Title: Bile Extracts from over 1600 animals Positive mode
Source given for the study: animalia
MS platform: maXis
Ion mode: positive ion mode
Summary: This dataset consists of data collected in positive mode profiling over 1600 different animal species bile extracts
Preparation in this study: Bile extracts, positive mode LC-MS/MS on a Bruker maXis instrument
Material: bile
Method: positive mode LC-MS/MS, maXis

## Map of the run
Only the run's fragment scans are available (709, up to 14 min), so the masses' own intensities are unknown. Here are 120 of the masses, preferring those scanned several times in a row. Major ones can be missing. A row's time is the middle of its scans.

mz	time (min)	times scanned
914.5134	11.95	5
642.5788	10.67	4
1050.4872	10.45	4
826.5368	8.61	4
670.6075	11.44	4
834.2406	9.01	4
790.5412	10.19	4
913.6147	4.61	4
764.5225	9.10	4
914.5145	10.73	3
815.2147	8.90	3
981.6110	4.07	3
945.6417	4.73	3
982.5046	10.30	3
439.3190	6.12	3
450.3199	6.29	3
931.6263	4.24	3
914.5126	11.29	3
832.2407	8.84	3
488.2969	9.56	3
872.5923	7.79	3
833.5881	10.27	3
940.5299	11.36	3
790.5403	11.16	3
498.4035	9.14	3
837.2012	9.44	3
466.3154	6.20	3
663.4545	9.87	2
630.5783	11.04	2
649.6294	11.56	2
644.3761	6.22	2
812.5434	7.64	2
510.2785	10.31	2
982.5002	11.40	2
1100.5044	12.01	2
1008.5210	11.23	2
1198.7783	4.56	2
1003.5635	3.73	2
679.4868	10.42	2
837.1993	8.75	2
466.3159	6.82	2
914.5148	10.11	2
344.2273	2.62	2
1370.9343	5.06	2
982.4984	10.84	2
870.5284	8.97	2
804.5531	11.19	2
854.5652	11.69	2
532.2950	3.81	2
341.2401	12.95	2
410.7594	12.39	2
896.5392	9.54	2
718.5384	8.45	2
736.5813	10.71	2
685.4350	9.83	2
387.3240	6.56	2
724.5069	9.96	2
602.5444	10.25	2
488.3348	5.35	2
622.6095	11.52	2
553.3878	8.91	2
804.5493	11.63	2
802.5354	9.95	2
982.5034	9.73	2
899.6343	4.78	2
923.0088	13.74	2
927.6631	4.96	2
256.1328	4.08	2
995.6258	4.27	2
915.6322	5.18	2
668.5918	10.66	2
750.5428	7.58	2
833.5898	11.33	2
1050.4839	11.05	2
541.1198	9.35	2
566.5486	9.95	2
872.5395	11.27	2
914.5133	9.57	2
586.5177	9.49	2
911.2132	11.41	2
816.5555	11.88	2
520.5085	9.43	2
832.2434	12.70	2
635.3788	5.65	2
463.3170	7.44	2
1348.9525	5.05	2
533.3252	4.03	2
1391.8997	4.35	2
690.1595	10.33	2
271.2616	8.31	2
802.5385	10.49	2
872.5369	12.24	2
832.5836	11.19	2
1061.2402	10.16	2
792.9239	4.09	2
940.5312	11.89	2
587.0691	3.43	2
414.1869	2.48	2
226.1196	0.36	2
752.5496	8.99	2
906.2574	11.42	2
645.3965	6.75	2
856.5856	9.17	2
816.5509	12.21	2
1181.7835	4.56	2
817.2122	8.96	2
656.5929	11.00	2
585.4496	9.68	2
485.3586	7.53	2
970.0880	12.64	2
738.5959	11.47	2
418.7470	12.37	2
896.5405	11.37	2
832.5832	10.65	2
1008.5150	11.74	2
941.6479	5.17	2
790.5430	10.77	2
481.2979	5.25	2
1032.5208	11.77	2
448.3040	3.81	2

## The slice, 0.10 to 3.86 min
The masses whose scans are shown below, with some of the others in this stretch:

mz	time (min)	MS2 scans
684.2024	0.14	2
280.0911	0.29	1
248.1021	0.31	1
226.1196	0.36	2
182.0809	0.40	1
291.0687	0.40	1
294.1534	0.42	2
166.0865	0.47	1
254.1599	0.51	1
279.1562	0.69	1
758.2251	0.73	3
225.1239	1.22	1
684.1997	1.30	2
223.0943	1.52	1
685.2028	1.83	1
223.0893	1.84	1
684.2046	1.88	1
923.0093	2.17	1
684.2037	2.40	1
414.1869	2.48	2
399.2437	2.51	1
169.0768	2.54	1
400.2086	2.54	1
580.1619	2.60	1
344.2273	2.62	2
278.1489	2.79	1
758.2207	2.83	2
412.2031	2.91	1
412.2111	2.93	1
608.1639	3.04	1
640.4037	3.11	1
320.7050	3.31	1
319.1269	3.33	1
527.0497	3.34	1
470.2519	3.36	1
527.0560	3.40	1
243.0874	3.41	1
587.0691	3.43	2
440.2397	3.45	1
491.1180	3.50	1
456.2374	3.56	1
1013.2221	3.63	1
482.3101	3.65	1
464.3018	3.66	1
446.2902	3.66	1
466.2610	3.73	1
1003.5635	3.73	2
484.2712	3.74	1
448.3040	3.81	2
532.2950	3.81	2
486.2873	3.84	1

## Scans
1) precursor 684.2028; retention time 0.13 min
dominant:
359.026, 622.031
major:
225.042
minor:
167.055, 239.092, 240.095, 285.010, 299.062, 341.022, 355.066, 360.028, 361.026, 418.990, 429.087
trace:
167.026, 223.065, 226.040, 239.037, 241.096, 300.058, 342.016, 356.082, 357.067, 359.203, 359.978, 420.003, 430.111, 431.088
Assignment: Reads as siloxane background ion. A better scan would help confirm this.

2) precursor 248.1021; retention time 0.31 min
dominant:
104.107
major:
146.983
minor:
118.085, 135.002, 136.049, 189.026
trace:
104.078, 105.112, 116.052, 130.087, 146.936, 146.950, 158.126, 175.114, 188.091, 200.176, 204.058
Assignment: Composition C8H20NNaO4P+; not identified further. This ion alone may not settle the call.

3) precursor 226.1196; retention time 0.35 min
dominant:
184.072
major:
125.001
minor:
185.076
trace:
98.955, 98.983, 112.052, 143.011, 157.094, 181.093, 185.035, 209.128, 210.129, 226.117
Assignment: Best ion formula, uncertain: C8H21NO4P+. The call may need more than this one scan.

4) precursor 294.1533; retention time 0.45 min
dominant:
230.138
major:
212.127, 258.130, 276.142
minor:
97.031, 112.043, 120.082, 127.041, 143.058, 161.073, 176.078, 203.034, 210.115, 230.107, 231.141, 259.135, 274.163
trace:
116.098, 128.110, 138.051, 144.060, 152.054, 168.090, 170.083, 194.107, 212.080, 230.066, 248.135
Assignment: Losses from the precursor: CH2O2 + H2O to 230.138. Tentatively CC(C)CC(NC(C=O)C(O)C(O)C(O)CO)C(=O)O or a related isomer (C12H23NO7, [M+H]+).

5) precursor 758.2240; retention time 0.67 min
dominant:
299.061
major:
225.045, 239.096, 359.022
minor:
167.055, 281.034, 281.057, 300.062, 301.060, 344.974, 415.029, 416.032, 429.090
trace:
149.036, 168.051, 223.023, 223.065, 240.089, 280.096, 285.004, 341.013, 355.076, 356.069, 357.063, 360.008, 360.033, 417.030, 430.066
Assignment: Reads as siloxane background ion.

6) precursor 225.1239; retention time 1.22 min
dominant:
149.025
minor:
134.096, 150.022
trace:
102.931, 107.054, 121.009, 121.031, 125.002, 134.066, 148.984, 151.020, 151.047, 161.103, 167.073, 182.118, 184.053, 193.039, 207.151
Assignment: Best ion formula, uncertain: C11H17N2O3+. A better scan would help confirm this. Much of the strong signal is not assigned to this ion.

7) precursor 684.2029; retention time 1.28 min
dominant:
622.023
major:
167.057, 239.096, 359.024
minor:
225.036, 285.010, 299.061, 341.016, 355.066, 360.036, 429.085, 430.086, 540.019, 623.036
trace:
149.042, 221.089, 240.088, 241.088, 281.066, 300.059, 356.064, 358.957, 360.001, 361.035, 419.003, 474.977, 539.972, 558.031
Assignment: Reads as siloxane background ion. A better scan would help confirm this.

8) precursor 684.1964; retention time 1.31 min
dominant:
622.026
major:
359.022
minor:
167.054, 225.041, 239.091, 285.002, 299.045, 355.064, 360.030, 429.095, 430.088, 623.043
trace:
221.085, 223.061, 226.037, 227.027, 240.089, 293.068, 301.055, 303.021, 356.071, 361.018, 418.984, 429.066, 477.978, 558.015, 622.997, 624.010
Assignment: Reads as siloxane background ion. A better scan would help confirm this.

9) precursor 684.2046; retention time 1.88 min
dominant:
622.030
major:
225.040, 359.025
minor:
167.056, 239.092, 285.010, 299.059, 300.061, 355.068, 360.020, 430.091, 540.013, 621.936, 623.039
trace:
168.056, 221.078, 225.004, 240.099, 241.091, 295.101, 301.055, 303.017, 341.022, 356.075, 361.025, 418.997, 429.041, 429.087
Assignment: Reads as siloxane background ion.

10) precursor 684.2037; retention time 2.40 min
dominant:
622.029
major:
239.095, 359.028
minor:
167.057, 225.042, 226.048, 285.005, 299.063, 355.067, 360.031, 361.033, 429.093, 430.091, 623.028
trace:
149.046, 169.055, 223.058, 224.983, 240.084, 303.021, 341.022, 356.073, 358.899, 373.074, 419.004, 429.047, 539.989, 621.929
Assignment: Reads as siloxane background ion.

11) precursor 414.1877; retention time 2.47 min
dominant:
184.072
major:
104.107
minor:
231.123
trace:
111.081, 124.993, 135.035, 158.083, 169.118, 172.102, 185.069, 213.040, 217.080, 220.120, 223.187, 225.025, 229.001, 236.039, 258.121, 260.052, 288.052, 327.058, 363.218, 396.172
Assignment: A weak lead: LPC 8:1;O2, C16H32NO9P, [M+H]+.

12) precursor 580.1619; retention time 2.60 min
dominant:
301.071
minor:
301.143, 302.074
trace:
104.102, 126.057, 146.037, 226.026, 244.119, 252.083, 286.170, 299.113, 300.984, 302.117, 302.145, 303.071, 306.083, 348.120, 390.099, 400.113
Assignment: Tentative formulas, best first: C26H30NO14+ 0.16. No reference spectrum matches.

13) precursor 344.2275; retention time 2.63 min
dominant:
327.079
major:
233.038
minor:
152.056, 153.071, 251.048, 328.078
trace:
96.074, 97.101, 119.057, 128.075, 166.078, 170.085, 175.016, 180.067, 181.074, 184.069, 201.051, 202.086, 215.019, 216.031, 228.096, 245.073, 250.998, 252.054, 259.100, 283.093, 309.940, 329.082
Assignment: Best ion formula, uncertain: C14H34NO8+. A better scan would help confirm this. Much of the strong signal is not assigned to this ion.

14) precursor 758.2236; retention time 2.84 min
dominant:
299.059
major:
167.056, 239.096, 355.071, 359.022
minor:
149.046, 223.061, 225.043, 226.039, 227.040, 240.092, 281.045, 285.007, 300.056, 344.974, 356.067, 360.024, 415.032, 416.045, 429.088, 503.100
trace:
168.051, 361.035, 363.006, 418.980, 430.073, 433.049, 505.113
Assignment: Reads as siloxane background ion.

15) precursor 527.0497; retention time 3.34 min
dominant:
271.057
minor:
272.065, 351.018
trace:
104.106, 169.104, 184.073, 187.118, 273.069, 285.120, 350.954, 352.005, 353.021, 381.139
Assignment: Losses from the precursor: C6H8O6 to 351.018. Best ion formula, uncertain: C21H19O14S+.
Candidates for C21H18O14S [M+H]+, with the chance of each:
  0.23 O=C(O)C1OC(Oc2cc(O)c3c(=O)cc(-c4ccc(OS(=O)(=O)O)cc4)oc3c2)C(O)C(O)C1O
  0.04 O=C(O)C1OC(Oc2cc(O)c3c(=O)c(-c4ccc(OS(=O)(=O)O)cc4)coc3c2)C(O)C(O)C1O
  0.73 other

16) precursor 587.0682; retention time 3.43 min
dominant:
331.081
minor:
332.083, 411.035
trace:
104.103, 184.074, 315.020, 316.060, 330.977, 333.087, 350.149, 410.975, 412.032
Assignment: Losses from the precursor: C6H8O6 to 411.035. C23H23O16S+; most likely C23H22O16S as [M+H]+. No structure assigned. Likely class: Flavonoids.

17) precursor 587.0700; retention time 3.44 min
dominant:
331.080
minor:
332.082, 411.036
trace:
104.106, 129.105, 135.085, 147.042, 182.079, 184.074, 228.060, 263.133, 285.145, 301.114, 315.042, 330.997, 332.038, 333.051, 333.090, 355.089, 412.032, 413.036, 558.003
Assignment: Losses from the precursor: C6H8O6 to 411.036. C23H23O16S+; most likely C23H22O16S as [M+H]+. No structure assigned. Likely class: Flavonoids.

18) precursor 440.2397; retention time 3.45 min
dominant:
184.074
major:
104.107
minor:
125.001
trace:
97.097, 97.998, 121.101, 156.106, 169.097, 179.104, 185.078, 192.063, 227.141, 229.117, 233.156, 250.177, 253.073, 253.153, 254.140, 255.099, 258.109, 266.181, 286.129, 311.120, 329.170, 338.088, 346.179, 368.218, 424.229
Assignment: Best ion formula, uncertain: C19H39NO8P+. Likely class: Glycerophospholipids.
Candidates, with the chance of each:
  0.09 CCCCCC(=O)OC(COC(=O)CCCC)COP(=O)(O)OCC[N+](C)(C)C as [M]+
  0.05 CCCCCC(=O)OCC(COP(=O)([O-])OCC[N+](C)(C)C)OC(=O)CCCC as [M+H]+ (in silico)
  0.03 CCCCCC(=O)OC(COC(=O)CCCC)COP(=O)([O-])OCC[N+](C)(C)C as [M+H]+ (in silico)
  0.83 other

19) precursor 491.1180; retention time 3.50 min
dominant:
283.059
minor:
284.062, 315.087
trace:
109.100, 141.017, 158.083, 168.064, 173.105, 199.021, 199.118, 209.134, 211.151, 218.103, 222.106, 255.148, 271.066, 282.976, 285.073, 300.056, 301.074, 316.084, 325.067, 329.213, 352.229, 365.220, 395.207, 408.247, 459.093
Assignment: Losses from the precursor: C6H8O6 to 315.087. Best ion formula, uncertain: C23H23O12+.

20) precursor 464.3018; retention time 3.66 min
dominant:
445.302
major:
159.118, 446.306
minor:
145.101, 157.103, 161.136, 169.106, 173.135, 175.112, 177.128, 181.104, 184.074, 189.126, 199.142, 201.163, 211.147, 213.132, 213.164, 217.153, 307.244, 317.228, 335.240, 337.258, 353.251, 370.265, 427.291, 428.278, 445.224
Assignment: Best ion formula, uncertain: C26H42NO6+.

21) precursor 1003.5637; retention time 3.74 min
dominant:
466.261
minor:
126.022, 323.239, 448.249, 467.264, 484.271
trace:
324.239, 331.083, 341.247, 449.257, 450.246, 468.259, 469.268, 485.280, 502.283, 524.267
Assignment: Composition C50H87N2O14S2+; not identified further. Likely class: Steroids and steroid derivatives.

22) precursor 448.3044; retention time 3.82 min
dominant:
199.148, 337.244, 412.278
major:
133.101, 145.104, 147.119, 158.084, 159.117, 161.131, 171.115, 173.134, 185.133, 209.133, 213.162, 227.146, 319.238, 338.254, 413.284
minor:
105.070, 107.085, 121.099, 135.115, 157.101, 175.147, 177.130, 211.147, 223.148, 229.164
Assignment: Composition C26H42NO5+; not identified further. A better scan would help confirm this.

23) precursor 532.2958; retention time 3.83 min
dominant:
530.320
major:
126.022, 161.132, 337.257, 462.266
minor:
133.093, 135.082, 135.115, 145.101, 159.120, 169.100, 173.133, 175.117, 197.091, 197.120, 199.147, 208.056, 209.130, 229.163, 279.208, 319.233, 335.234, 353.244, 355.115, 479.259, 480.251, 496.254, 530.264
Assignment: Best ion formula, uncertain: C26H46NO8S+. A better scan would help confirm this.

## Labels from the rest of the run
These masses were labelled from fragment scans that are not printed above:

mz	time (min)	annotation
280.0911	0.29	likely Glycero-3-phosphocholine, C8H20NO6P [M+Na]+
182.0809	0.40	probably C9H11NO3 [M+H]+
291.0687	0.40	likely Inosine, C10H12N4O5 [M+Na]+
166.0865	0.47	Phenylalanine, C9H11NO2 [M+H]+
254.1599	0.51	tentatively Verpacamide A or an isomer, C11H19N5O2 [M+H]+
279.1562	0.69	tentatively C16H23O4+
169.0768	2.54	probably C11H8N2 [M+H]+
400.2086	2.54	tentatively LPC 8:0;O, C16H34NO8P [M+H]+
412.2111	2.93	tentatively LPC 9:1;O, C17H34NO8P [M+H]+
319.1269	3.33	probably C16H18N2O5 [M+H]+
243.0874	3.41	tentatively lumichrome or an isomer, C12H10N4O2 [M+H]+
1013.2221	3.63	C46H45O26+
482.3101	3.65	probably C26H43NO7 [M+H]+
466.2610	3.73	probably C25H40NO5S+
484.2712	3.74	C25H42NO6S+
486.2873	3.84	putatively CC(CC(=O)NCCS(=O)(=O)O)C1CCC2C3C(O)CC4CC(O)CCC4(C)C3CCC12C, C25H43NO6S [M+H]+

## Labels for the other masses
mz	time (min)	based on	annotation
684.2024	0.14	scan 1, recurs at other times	probably a siloxane background ion (perhaps background, or a peak's tail)
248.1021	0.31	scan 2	probably C8H20NNaO4P+
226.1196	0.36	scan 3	tentatively C8H21NO4P+
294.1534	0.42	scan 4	tentatively CC(C)CC(NC(C=O)C(O)C(O)C(O)CO)C(=O)O or an isomer, C12H23NO7 [M+H]+
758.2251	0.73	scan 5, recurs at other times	probably a siloxane background ion (perhaps background, or a peak's tail)
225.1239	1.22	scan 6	tentatively C11H17N2O3+ (the spectrum may be mixed)
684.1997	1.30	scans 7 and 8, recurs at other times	probably a siloxane background ion (perhaps background, or a peak's tail)
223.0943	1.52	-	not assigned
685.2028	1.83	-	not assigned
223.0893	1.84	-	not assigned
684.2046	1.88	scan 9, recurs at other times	probably a siloxane background ion (perhaps background, or a peak's tail)
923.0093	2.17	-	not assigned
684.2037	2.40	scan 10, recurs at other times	probably a siloxane background ion (perhaps background, or a peak's tail)
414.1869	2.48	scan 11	tentatively LPC 8:1;O2, C16H32NO9P [M+H]+
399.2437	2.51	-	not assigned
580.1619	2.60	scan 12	not assigned
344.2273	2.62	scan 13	tentatively C14H34NO8+ (the spectrum may be mixed)
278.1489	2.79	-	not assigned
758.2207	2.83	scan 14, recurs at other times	probably a siloxane background ion (perhaps background, or a peak's tail)
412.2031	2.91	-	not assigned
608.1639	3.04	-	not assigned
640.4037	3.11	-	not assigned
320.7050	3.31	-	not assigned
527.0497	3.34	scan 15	tentatively C21H19O14S+
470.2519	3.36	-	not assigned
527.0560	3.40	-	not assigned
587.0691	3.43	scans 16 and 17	probably C23H22O16S [M+H]+
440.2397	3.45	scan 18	tentatively C19H39NO8P+
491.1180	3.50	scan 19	tentatively C23H23O12+
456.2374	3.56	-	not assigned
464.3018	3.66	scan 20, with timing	probably [M+H-H2O]+ of the molecule that gives 482.3101 (C26H43NO7)
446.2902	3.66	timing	probably [M+H-2H2O]+ of the molecule that gives 482.3101 (C26H43NO7)
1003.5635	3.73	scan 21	C50H87N2O14S2+
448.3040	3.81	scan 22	probably C26H42NO5+
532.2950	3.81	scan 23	tentatively C26H46NO8S+

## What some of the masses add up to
- At 3.65 min, 3 masses probably come from one molecule, C26H43NO7: 482.3101 [M+H]+, 464.3018 [M+H-H2O]+ and 446.2902 [M+H-2H2O]+.